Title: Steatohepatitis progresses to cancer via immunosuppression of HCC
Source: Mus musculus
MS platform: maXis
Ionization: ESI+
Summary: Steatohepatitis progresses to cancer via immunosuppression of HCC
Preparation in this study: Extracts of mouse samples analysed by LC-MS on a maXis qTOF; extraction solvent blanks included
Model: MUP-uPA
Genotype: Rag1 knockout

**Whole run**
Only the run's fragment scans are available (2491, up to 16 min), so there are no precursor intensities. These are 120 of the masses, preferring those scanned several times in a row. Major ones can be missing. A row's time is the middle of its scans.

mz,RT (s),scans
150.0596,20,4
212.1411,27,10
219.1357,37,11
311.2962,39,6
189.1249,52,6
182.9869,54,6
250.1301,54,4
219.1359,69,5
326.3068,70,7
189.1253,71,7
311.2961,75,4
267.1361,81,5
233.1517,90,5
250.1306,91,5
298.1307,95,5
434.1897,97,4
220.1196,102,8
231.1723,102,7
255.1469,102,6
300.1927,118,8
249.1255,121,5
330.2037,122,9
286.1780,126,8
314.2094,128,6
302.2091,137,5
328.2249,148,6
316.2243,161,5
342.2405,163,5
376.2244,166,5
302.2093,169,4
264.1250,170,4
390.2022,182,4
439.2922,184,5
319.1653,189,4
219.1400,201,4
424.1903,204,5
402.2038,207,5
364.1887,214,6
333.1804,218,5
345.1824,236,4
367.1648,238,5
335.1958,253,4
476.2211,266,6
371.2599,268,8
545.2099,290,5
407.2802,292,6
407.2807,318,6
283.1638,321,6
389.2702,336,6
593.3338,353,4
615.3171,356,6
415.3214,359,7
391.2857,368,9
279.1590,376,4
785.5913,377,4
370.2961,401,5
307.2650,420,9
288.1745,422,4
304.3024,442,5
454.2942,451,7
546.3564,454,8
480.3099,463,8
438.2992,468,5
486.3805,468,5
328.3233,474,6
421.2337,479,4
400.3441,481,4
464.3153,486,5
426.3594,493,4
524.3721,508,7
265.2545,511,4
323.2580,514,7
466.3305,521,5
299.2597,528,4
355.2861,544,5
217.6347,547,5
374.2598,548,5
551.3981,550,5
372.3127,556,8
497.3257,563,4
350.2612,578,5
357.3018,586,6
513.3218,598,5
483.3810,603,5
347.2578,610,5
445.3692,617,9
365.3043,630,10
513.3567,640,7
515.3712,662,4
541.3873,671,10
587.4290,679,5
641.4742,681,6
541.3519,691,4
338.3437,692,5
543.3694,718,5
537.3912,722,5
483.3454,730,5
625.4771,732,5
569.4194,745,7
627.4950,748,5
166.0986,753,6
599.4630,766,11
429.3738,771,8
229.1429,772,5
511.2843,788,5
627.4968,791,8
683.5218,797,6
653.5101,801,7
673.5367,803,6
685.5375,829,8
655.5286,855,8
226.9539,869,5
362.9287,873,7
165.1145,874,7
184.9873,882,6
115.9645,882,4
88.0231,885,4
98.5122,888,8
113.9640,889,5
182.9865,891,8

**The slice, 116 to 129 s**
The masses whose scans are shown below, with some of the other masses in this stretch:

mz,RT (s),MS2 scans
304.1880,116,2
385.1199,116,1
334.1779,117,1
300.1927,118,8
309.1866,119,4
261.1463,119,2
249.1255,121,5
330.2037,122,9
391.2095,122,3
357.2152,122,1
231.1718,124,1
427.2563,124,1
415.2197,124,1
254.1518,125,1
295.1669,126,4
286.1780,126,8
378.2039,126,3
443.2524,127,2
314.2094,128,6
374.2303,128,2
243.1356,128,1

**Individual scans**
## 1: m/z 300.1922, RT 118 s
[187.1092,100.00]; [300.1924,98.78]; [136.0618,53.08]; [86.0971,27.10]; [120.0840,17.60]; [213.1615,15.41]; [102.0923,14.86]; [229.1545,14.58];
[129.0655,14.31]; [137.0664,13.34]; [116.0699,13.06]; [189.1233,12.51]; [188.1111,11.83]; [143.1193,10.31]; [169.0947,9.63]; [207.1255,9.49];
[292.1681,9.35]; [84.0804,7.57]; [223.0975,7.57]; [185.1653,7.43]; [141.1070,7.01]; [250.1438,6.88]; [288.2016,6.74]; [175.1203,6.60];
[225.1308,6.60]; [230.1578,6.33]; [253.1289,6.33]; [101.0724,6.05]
Likely formula C14H25N3O4 ([M+H]+, ion C14H26N3O4+).
Candidates for C14H25N3O4 [M+H]+, with the chance of each: Ile-Ala-Pro, CCC(C)C(N)C(=O)NC(C)C(=O)N1CCCC1C(=O)O, p=21%; Ile-Pro-Ala, CCC(C)C(N)C(=O)N1CCCC1C(=O)NC(C)C(=O)O, p=7%; Leu-Pro-Ala, CC(C)CC(N)C(=O)N1CCCC1C(=O)NC(C)C(=O)O, p=6%; none of these, p=66%
Fragment ions: 84.0804 = C5H10N+; 86.0971 = C5H12N+; 101.0724 = C4H9N2O+; 102.0923 = C5H12NO+; 116.0699 = C5H10NO2+; 129.0655 = C5H9N2O2+; 136.0618 = C4H10NO4+; 143.1193 = C7H15N2O+; 185.1653 = C10H21N2O+; 187.1092 = C8H15N2O3+; 189.1233 = C8H17N2O3+; 213.1615 = C11H21N2O2+ loss of C3H5NO2; 229.1545 = C11H21N2O3+ loss of C3H5NO; 300.1924 = C14H26N3O4+ precursor

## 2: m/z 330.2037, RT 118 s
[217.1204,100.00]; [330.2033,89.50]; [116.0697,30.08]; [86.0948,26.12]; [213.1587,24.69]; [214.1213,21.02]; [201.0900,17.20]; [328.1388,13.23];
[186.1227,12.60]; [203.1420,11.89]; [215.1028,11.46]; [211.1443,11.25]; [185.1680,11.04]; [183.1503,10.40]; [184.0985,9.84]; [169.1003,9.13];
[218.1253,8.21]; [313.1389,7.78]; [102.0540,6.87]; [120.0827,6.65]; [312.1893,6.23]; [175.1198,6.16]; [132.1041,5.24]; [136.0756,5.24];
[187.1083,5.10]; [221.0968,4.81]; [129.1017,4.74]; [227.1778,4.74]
Ion formula probably C15H28N3O5+.
Candidates for C15H27N3O5 [M+H]+, with the chance of each: Ile-Pro-Thr, CCC(C)C(N)C(=O)N1CCCC1C(=O)NC(C(=O)O)C(C)O, p=21%; Leu-Pro-Thr, CC(C)CC(N)C(=O)N1CCCC1C(=O)NC(C(=O)O)C(C)O, p=10%; Ile-Thr-Pro, CCC(C)C(N)C(=O)NC(C(=O)N1CCCC1C(=O)O)C(C)O, p=5%; none of these, p=64%
Fragment ions: 102.0540 = C4H8NO2+; 116.0697 = C5H10NO2+; 120.0827 = C8H10N+; 129.1017 = C6H13N2O+; 132.1041 = C6H14NO2+; 136.0756 = C8H10NO+; 169.1003 = C13H13+; 183.1503 = C10H19N2O+; 184.0985 = C9H14NO3+; 185.1680 = C10H21N2O+; 186.1227 = C8H16N3O2+; 187.1083 = C8H15N2O3+; 211.1443 = C11H19N2O2+; 213.1587 = C11H21N2O2+; 215.1028 = C9H15N2O4+; 217.1204 = C9H17N2O4+; 227.1778 = C12H23N2O2+; 330.2033 = C15H28N3O5+ precursor

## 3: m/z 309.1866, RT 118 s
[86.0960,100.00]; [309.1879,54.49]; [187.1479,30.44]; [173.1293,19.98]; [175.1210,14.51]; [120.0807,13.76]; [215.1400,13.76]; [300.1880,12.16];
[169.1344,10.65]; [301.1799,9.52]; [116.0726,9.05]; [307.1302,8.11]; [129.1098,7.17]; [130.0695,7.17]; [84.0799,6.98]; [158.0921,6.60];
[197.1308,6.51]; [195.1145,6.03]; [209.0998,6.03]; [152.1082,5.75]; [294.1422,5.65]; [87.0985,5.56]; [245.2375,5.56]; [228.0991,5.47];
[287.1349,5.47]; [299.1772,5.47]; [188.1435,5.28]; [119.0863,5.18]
Fragments with one fitting formula: 116.0726 C5H10NO2+, 86.0960 C5H12N+, 84.0799 C5H10N+.

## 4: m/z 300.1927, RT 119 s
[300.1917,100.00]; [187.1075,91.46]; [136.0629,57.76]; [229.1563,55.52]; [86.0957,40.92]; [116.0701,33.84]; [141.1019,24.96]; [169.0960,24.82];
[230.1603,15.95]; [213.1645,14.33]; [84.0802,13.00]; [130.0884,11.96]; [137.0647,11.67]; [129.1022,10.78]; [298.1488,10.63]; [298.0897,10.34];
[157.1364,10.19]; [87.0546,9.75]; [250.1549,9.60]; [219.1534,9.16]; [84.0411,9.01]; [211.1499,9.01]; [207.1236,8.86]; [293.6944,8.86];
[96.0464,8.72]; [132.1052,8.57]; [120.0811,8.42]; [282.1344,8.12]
Likely formula C14H25N3O4 ([M+H]+, ion C14H26N3O4+).
Candidates for C14H25N3O4 [M+H]+, with the chance of each: Ile-Pro-Ala, CCC(C)C(N)C(=O)N1CCCC1C(=O)NC(C)C(=O)O, p=21%; Leu-Ala-Pro, CC(C)CC(N)C(=O)NC(C)C(=O)N1CCCC1C(=O)O, p=6%; Leu-Pro-Ala, CC(C)CC(N)C(=O)N1CCCC1C(=O)NC(C)C(=O)O, p=3%; none of these, p=70%
Fragment ions: 84.0802 = C5H10N+; 86.0957 = C5H12N+; 87.0546 = C3H7N2O+; 96.0464 = C5H6NO+; 116.0701 = C5H10NO2+; 120.0811 = C8H10N+; 129.1022 = C6H13N2O+; 130.0884 = C6H12NO2+; 136.0629 = C4H10NO4+; 141.1019 = C7H13N2O+; 169.0960 = C8H13N2O2+; 187.1075 = C8H15N2O3+; 229.1563 = C11H21N2O3+ loss of C3H5NO; 250.1549 = C13H20N3O2+; 300.1917 = C14H26N3O4+ precursor

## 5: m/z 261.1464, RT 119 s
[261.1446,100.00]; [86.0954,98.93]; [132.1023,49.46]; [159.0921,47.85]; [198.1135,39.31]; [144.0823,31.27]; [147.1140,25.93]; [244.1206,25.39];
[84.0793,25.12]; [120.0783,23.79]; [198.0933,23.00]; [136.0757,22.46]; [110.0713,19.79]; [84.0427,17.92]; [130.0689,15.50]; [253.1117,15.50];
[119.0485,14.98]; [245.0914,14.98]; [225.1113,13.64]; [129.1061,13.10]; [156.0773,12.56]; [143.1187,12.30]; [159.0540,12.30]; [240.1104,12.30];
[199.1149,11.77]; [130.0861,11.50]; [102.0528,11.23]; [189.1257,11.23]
Tentatively gamma-Glutamylleucine, CC(C)CC(NC(=O)CCC(N)C(=O)O)C(=O)O or a related isomer (C11H20N2O5, [M+H]+). Likely class: Carboxylic acids and derivatives.
Fragment ions: 84.0793 = C5H10N+; 86.0954 = C5H12N+; 119.0485 = C8H7O+; 130.0861 = C6H12NO2+; 132.1023 = C6H14NO2+; 136.0757 = C8H10NO+; 143.1187 = C7H15N2O+; 144.0823 = C10H10N+; 147.1140 = C6H15N2O2+; 159.0921 = C10H11N2+; 189.1257 = C8H17N2O3+ loss of C3H4O2; 198.1135 = C10H16NO3+ loss of CH5NO2; 244.1206 = C11H18NO5+ loss of NH3; 261.1446 = C11H21N2O5+ precursor

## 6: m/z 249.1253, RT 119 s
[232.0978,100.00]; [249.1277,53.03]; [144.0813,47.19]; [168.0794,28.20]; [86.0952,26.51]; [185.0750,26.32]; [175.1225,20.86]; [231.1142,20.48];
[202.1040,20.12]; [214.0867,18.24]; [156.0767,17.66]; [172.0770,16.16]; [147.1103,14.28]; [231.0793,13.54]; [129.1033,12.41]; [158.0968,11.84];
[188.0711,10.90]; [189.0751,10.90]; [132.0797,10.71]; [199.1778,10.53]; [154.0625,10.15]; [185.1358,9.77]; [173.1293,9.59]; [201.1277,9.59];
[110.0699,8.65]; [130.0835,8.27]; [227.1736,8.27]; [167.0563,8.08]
Ion formula probably C13H17N2O3+.
Fragment ions: 86.0952 = C5H12N+; 129.1033 = C6H13N2O+; 132.0797 = C9H10N+; 144.0813 = C10H10N+; 158.0968 = C11H12N+ loss of C2H5NO3; 172.0770 = C11H10NO+ loss of C2H7NO2; 175.1225 = C11H15N2+ loss of C2H2O3; 188.0711 = C11H10NO2+ loss of C2H7NO; 214.0867 = C13H12NO2+ loss of H2O + NH3; 231.1142 = C13H15N2O2+ loss of H2O; 232.0978 = C13H14NO3+ loss of NH3

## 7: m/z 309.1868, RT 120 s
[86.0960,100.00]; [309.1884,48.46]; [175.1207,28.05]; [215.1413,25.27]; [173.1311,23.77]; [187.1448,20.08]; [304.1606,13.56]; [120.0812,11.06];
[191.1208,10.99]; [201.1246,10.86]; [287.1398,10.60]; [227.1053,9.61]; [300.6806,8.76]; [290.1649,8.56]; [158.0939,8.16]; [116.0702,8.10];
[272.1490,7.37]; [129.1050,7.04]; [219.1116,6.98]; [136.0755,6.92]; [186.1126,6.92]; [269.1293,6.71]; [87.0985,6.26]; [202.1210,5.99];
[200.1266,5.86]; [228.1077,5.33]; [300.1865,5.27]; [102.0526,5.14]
Fragments with one fitting formula: 116.0702 C5H10NO2+, 86.0960 C5H12N+.

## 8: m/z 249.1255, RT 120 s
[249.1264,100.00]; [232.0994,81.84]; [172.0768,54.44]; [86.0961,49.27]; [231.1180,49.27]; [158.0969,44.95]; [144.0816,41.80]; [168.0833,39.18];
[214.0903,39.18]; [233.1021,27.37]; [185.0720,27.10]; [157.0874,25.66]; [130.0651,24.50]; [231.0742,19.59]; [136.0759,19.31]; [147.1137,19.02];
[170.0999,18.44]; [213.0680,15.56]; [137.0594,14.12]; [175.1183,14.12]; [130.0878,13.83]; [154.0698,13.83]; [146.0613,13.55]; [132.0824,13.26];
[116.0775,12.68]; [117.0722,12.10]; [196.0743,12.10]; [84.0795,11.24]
Ion formula probably C13H17N2O3+. This spectrum alone may not be enough to confirm it.
Fragment ions: 84.0795 = C5H10N+; 86.0961 = C5H12N+; 117.0722 = C9H9+; 130.0651 = C9H8N+; 130.0878 = C6H12NO2+; 132.0824 = C9H10N+; 136.0759 = C8H10NO+; 137.0594 = C8H9O2+; 144.0816 = C10H10N+; 146.0613 = C9H8NO+; 157.0874 = C8H13O3+ loss of C5H4N2; 158.0969 = C11H12N+ loss of C2H5NO3; 168.0833 = C12H10N+; 172.0768 = C11H10NO+ loss of C2H7NO2; 185.0720 = C11H9N2O+; 232.0994 = C13H14NO3+ loss of NH3; 249.1264 = C13H17N2O3+ precursor

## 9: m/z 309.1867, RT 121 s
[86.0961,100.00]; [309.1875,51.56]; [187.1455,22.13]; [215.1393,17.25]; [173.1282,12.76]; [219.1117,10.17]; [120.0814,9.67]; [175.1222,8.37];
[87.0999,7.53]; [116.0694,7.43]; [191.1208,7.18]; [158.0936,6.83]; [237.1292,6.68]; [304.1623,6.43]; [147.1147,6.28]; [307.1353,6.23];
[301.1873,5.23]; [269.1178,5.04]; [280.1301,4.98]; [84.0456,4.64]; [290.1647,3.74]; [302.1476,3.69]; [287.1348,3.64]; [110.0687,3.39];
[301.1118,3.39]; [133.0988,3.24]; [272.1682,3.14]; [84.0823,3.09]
Fragments with one fitting formula: 116.0694 C5H10NO2+, 86.0961 C5H12N+.

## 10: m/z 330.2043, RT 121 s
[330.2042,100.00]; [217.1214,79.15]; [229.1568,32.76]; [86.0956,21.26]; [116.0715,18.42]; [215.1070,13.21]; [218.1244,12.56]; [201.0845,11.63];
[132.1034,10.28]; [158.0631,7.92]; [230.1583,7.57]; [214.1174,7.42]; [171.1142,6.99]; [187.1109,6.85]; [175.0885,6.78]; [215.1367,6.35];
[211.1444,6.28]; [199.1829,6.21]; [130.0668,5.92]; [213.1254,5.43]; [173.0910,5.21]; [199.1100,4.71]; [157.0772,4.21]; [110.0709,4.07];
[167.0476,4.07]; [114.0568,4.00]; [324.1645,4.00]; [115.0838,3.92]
Likely formula C15H27N3O5 ([M+H]+, ion C15H28N3O5+). A better scan would help confirm this.
Candidates for C15H27N3O5 [M+H]+, with the chance of each: Thr-Ile-Pro, CCC(C)C(NC(=O)C(N)C(C)O)C(=O)N1CCCC1C(=O)O, p=11%; Thr-Leu-Pro, CC(C)CC(NC(=O)C(N)C(C)O)C(=O)N1CCCC1C(=O)O, p=11%; Ile-Thr-Pro, CCC(C)C(N)C(=O)NC(C(=O)N1CCCC1C(=O)O)C(C)O, p=8%; Leu-Thr-Pro, CC(C)CC(N)C(=O)NC(C(=O)N1CCCC1C(=O)O)C(C)O, p=6%; none of these, p=64%
Fragment ions: 86.0956 = C5H12N+; 110.0709 = C5H8N3+; 114.0568 = C5H8NO2+; 116.0715 = C5H10NO2+; 130.0668 = C9H8N+; 132.1034 = C6H14NO2+; 157.0772 = C10H9N2+; 167.0476 = C7H7N2O3+; 171.1142 = C8H15N2O2+; 173.0910 = C7H13N2O3+; 175.0885 = C10H11N2O+; 199.1100 = C9H15N2O3+; 199.1829 = C11H23N2O+; 211.1444 = C11H19N2O2+; 213.1254 = C10H17N2O3+; 214.1174 = C9H16N3O3+; 215.1070 = C14H15O2+; 229.1568 = C11H21N2O3+; 330.2042 = C15H28N3O5+ precursor

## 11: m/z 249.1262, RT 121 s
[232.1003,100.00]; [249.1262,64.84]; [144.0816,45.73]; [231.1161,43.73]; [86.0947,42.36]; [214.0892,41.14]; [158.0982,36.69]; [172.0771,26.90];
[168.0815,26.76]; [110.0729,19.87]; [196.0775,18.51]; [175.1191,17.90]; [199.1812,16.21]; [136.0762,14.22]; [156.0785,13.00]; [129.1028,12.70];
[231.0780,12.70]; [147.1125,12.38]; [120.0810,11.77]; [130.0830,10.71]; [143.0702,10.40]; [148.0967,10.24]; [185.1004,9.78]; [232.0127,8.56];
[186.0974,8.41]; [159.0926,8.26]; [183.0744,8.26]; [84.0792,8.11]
Ion formula probably C10H21N2O3S+. This spectrum alone may not be enough to confirm it.
Candidates for C10H20N2O3S [M+H]+, with the chance of each: met-val, CSCCC(N)C(=O)NC(C(=O)O)C(C)C, p=24%; none of these, p=76%
Fragment ions: 120.0810 = C8H10N+; 129.1028 = C6H13N2O+; 136.0762 = C8H10NO+; 143.0702 = C7H11O3+; 144.0816 = C10H10N+; 147.1125 = C6H15N2O2+; 148.0967 = C6H14NO3+; 159.0926 = C10H11N2+; 186.0974 = C9H16NOS+ loss of CH5NO2; 214.0892 = C10H16NO2S+ loss of H2O + NH3; 231.1161 = C10H19N2O2S+ loss of H2O; 232.1003 = C10H18NO3S+ loss of NH3; 249.1262 = C10H21N2O3S+ precursor

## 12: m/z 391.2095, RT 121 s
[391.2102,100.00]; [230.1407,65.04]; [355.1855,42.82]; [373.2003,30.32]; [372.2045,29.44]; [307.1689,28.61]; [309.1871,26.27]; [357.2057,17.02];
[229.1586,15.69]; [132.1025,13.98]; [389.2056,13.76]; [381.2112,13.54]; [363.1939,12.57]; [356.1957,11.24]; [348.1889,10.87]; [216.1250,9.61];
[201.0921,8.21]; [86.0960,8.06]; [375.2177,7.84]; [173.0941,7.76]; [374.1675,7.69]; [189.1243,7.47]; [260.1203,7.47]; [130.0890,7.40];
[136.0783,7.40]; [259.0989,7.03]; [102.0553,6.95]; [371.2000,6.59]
Likely formula C17H30N2O8 ([M+H]+, ion C17H31N2O8+). Likely class: Carboxylic acids and derivatives. A better scan would help confirm this.
Fragment ions: 86.0960 = C5H12N+; 102.0553 = C4H8NO2+; 132.1025 = C6H14NO2+; 173.0941 = C7H13N2O3+; 189.1243 = C8H17N2O3+; 201.0921 = C13H13O2+; 216.1250 = C10H18NO4+; 230.1407 = C11H20NO4+; 259.0989 = C15H15O4+; 307.1689 = C16H23N2O4+; 355.1855 = C17H27N2O6+ loss of 2 H2O; 373.2003 = C17H29N2O7+ loss of H2O; 391.2102 = C17H31N2O8+ precursor

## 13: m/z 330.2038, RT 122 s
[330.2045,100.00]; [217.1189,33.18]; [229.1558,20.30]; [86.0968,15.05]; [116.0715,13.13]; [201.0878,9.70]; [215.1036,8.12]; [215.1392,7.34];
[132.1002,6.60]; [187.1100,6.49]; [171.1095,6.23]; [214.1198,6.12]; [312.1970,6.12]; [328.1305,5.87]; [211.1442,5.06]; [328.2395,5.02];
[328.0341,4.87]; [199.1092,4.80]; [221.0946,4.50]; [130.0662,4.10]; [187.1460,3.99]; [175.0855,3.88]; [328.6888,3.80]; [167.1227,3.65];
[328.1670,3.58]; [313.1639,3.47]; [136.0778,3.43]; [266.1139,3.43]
Ion formula probably C15H28N3O5+. A better scan would help confirm this.
Candidates for C15H27N3O5 [M+H]+, with the chance of each: Thr-Ile-Pro, CCC(C)C(NC(=O)C(N)C(C)O)C(=O)N1CCCC1C(=O)O, p=10%; Thr-Leu-Pro, CC(C)CC(NC(=O)C(N)C(C)O)C(=O)N1CCCC1C(=O)O, p=9%; Ile-Thr-Pro, CCC(C)C(N)C(=O)NC(C(=O)N1CCCC1C(=O)O)C(C)O, p=8%; Leu-Thr-Pro, CC(C)CC(N)C(=O)NC(C(=O)N1CCCC1C(=O)O)C(C)O, p=6%; none of these, p=67%
Fragment ions: 86.0968 = C5H12N+; 116.0715 = C5H10NO2+; 130.0662 = C9H8N+; 136.0778 = C8H10NO+; 187.1100 = C8H15N2O3+; 187.1460 = C9H19N2O2+; 199.1092 = C9H15N2O3+; 201.0878 = C8H13N2O4+; 211.1442 = C11H19N2O2+; 214.1198 = C9H16N3O3+; 215.1036 = C9H15N2O4+; 215.1392 = C10H19N2O3+; 217.1189 = C9H17N2O4+; 229.1558 = C11H21N2O3+; 312.1970 = C15H26N3O4+ loss of H2O; 330.2045 = C15H28N3O5+ precursor

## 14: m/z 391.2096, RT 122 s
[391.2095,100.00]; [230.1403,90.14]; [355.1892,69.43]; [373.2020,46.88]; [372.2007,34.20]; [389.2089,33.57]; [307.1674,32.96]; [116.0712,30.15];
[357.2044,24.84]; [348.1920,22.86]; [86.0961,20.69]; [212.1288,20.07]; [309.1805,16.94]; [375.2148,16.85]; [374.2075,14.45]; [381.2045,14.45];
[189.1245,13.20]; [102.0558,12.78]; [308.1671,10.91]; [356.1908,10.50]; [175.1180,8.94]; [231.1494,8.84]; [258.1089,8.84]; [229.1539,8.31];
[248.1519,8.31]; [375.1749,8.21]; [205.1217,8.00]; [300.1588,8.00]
Likely formula C17H30N2O8 ([M+H]+, ion C17H31N2O8+). Likely class: Carboxylic acids and derivatives. A better scan would help confirm this.
Fragment ions: 86.0961 = C5H12N+; 102.0558 = C4H8NO2+; 116.0712 = C5H10NO2+; 189.1245 = C8H17N2O3+; 212.1288 = C11H18NO3+; 229.1539 = C11H21N2O3+; 230.1403 = C11H20NO4+; 231.1494 = C14H19N2O+; 248.1519 = C11H22NO5+; 307.1674 = C16H23N2O4+; 309.1805 = C16H25N2O4+; 355.1892 = C17H27N2O6+ loss of 2 H2O; 373.2020 = C17H29N2O7+ loss of H2O; 375.1749 = C16H27N2O8+ loss of CH4; 391.2095 = C17H31N2O8+ precursor

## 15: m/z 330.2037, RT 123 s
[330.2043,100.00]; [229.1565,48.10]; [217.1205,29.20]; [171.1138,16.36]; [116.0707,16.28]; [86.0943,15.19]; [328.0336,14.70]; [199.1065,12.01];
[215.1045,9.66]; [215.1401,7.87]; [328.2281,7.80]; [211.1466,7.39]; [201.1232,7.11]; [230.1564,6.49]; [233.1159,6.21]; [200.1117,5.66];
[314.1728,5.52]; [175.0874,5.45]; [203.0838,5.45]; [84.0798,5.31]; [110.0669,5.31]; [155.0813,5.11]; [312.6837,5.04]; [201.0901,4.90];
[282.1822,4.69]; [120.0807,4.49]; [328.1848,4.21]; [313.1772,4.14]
Ion formula probably C15H28N3O5+. A better scan would help confirm this.
Candidates for C15H27N3O5 [M+H]+, with the chance of each: Thr-Ile-Pro, CCC(C)C(NC(=O)C(N)C(C)O)C(=O)N1CCCC1C(=O)O, p=6%; Thr-Leu-Pro, CC(C)CC(NC(=O)C(N)C(C)O)C(=O)N1CCCC1C(=O)O, p=6%; Ile-Thr-Pro, CCC(C)C(N)C(=O)NC(C(=O)N1CCCC1C(=O)O)C(C)O, p=5%; none of these, p=83%
Fragment ions: 84.0798 = C5H10N+; 116.0707 = C5H10NO2+; 120.0807 = C8H10N+; 155.0813 = C7H11N2O2+; 171.1138 = C8H15N2O2+; 175.0874 = C10H11N2O+; 199.1065 = C9H15N2O3+; 201.1232 = C9H17N2O3+; 211.1466 = C11H19N2O2+; 215.1045 = C9H15N2O4+; 215.1401 = C10H19N2O3+; 217.1205 = C9H17N2O4+; 229.1565 = C11H21N2O3+; 282.1822 = C14H24N3O3+ loss of CH4O2; 313.1772 = C15H25N2O5+ loss of NH3; 314.1728 = C14H24N3O5+ loss of CH4; 330.2043 = C15H28N3O5+ precursor

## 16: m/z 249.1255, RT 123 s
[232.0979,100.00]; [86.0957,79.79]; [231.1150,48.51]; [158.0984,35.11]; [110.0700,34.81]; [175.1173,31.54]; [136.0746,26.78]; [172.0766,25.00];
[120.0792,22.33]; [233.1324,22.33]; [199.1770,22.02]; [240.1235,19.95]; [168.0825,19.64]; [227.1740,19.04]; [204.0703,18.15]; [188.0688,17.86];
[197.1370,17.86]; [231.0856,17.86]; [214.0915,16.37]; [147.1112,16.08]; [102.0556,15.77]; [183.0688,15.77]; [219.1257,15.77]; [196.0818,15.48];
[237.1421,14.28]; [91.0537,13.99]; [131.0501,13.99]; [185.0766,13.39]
The ion is C13H17N2O3+. A better scan would help confirm this.
Candidates for C13H16N2O3 [M+H]+, with the chance of each: 2-amino-3-[2-(2-hydroxyethyl)-1H-indol-3-yl]propanoic acid, NC(Cc1c(CCO)[nH]c2ccccc12)C(=O)O, p=16%; none of these, p=84%
Fragment ions: 86.0957 = C5H12N+; 91.0537 = C7H7+; 102.0556 = C4H8NO2+; 131.0501 = C9H7O+; 136.0746 = C8H10NO+; 158.0984 = C11H12N+ loss of C2H5NO3; 168.0825 = C12H10N+; 172.0766 = C11H10NO+ loss of C2H7NO2; 231.1150 = C13H15N2O2+ loss of H2O; 232.0979 = C13H14NO3+ loss of NH3

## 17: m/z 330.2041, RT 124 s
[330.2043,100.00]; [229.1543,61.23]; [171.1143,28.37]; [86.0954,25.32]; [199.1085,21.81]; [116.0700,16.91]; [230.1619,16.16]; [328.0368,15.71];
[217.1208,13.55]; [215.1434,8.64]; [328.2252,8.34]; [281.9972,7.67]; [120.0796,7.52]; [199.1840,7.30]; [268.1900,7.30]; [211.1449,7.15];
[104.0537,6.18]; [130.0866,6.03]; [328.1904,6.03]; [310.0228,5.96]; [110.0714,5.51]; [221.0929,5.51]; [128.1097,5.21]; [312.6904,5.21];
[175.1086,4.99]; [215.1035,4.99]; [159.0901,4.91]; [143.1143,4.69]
Ion formula probably C15H28N3O5+.
Candidates for C15H27N3O5 [M+H]+, with the chance of each: Thr-Pro-Ile, CCC(C)C(NC(=O)C1CCCN1C(=O)C(N)C(C)O)C(=O)O, p=33%; Ile-Pro-Thr, CCC(C)C(N)C(=O)N1CCCC1C(=O)NC(C(=O)O)C(C)O, p=5%; Thr-Pro-Leu, CC(C)CC(NC(=O)C1CCCN1C(=O)C(N)C(C)O)C(=O)O, p=5%; Ile-Thr-Pro, CCC(C)C(N)C(=O)NC(C(=O)N1CCCC1C(=O)O)C(C)O, p=4%; none of these, p=53%
Fragment ions: 86.0954 = C5H12N+; 110.0714 = C5H8N3+; 116.0700 = C5H10NO2+; 130.0866 = C6H12NO2+; 171.1143 = C8H15N2O2+; 175.1086 = C7H15N2O3+; 199.1085 = C9H15N2O3+; 211.1449 = C11H19N2O2+; 215.1035 = C9H15N2O4+; 229.1543 = C11H21N2O3+; 330.2043 = C15H28N3O5+ precursor

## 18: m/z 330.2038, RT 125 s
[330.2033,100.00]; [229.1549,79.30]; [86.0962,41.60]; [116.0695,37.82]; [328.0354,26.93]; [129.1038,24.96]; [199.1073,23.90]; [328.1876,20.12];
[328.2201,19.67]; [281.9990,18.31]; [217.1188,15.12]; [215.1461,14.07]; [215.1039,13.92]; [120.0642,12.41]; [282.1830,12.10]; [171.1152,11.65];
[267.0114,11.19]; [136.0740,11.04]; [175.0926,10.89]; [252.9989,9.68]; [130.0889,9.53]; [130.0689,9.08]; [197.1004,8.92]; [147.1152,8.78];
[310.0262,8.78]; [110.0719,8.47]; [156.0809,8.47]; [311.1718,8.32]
Likely formula C15H27N3O5 ([M+H]+, ion C15H28N3O5+). Likely class: Carboxylic acids and derivatives. A better scan would help confirm this.
Candidates for C15H27N3O5 [M+H]+, with the chance of each: Thr-Leu-Pro, CC(C)CC(NC(=O)C(N)C(C)O)C(=O)N1CCCC1C(=O)O, p=7%; Thr-Ile-Pro, CCC(C)C(NC(=O)C(N)C(C)O)C(=O)N1CCCC1C(=O)O, p=5%; none of these, p=88%
Fragment ions: 86.0962 = C5H12N+; 110.0719 = C5H8N3+; 116.0695 = C5H10NO2+; 120.0642 = C4H10NO3+; 129.1038 = C6H13N2O+; 147.1152 = C6H15N2O2+; 156.0809 = C11H10N+; 171.1152 = C8H15N2O2+; 199.1073 = C9H15N2O3+; 215.1039 = C9H15N2O4+; 217.1188 = C9H17N2O4+; 229.1549 = C11H21N2O3+; 282.1830 = C14H24N3O3+ loss of CH4O2; 330.2033 = C15H28N3O5+ precursor

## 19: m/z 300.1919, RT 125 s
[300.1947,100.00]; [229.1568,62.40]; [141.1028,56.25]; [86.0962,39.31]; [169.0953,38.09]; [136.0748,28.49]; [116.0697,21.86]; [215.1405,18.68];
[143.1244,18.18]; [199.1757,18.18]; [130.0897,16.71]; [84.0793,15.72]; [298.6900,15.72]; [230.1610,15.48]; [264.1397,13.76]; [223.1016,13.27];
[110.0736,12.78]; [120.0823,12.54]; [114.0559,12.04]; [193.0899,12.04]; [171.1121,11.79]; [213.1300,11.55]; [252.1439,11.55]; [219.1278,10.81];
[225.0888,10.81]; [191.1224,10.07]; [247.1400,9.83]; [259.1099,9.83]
Likely formula C14H25N3O4 ([M+H]+, ion C14H26N3O4+). A better scan would help confirm this.
Candidates for C14H25N3O4 [M+H]+, with the chance of each: Ala-Ile-Pro, CCC(C)C(NC(=O)C(C)N)C(=O)N1CCCC1C(=O)O, p=7%; Ala-Leu-Pro, CC(C)CC(NC(=O)C(C)N)C(=O)N1CCCC1C(=O)O, p=5%; Leu-Ala-Pro, CC(C)CC(N)C(=O)NC(C)C(=O)N1CCCC1C(=O)O, p=4%; none of these, p=84%
Fragment ions: 84.0793 = C5H10N+; 86.0962 = C5H12N+; 114.0559 = C5H8NO2+; 116.0697 = C5H10NO2+; 120.0823 = C8H10N+; 136.0748 = C8H10NO+; 141.1028 = C7H13N2O+; 171.1121 = C8H15N2O2+; 215.1405 = C10H19N2O3+ loss of C4H7NO; 229.1568 = C11H21N2O3+ loss of C3H5NO; 300.1947 = C14H26N3O4+ precursor

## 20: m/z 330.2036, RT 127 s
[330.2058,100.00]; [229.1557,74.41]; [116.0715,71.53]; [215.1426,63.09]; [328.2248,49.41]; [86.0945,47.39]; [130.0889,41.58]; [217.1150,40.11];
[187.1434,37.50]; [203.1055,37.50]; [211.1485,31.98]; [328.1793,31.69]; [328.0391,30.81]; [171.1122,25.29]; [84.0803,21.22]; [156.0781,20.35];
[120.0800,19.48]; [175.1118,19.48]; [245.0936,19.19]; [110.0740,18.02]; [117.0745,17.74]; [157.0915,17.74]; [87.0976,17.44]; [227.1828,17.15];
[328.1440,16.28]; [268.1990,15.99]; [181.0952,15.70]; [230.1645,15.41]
Ion formula probably C15H28N3O5+. A better scan would help confirm this.

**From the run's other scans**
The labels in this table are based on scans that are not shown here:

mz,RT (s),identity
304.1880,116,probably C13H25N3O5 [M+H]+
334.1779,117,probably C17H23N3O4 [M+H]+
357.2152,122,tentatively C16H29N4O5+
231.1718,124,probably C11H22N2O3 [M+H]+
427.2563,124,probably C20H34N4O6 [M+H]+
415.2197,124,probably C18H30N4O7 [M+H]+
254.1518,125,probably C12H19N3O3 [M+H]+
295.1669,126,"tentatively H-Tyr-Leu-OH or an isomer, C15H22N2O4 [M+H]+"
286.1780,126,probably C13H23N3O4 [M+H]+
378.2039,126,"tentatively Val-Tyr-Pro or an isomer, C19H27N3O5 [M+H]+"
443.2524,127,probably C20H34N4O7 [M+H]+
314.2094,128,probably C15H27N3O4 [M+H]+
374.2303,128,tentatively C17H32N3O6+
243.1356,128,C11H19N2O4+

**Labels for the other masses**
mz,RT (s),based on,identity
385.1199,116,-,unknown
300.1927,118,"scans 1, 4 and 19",probably C14H25N3O4 [M+H]+
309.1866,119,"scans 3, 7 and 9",unknown
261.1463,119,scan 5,"tentatively gamma-Glutamylleucine or an isomer, C11H20N2O5 [M+H]+"
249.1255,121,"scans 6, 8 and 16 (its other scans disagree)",tentatively C13H17N2O3+
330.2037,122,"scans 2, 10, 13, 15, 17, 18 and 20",probably C15H27N3O5 [M+H]+
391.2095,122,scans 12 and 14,probably C17H30N2O8 [M+H]+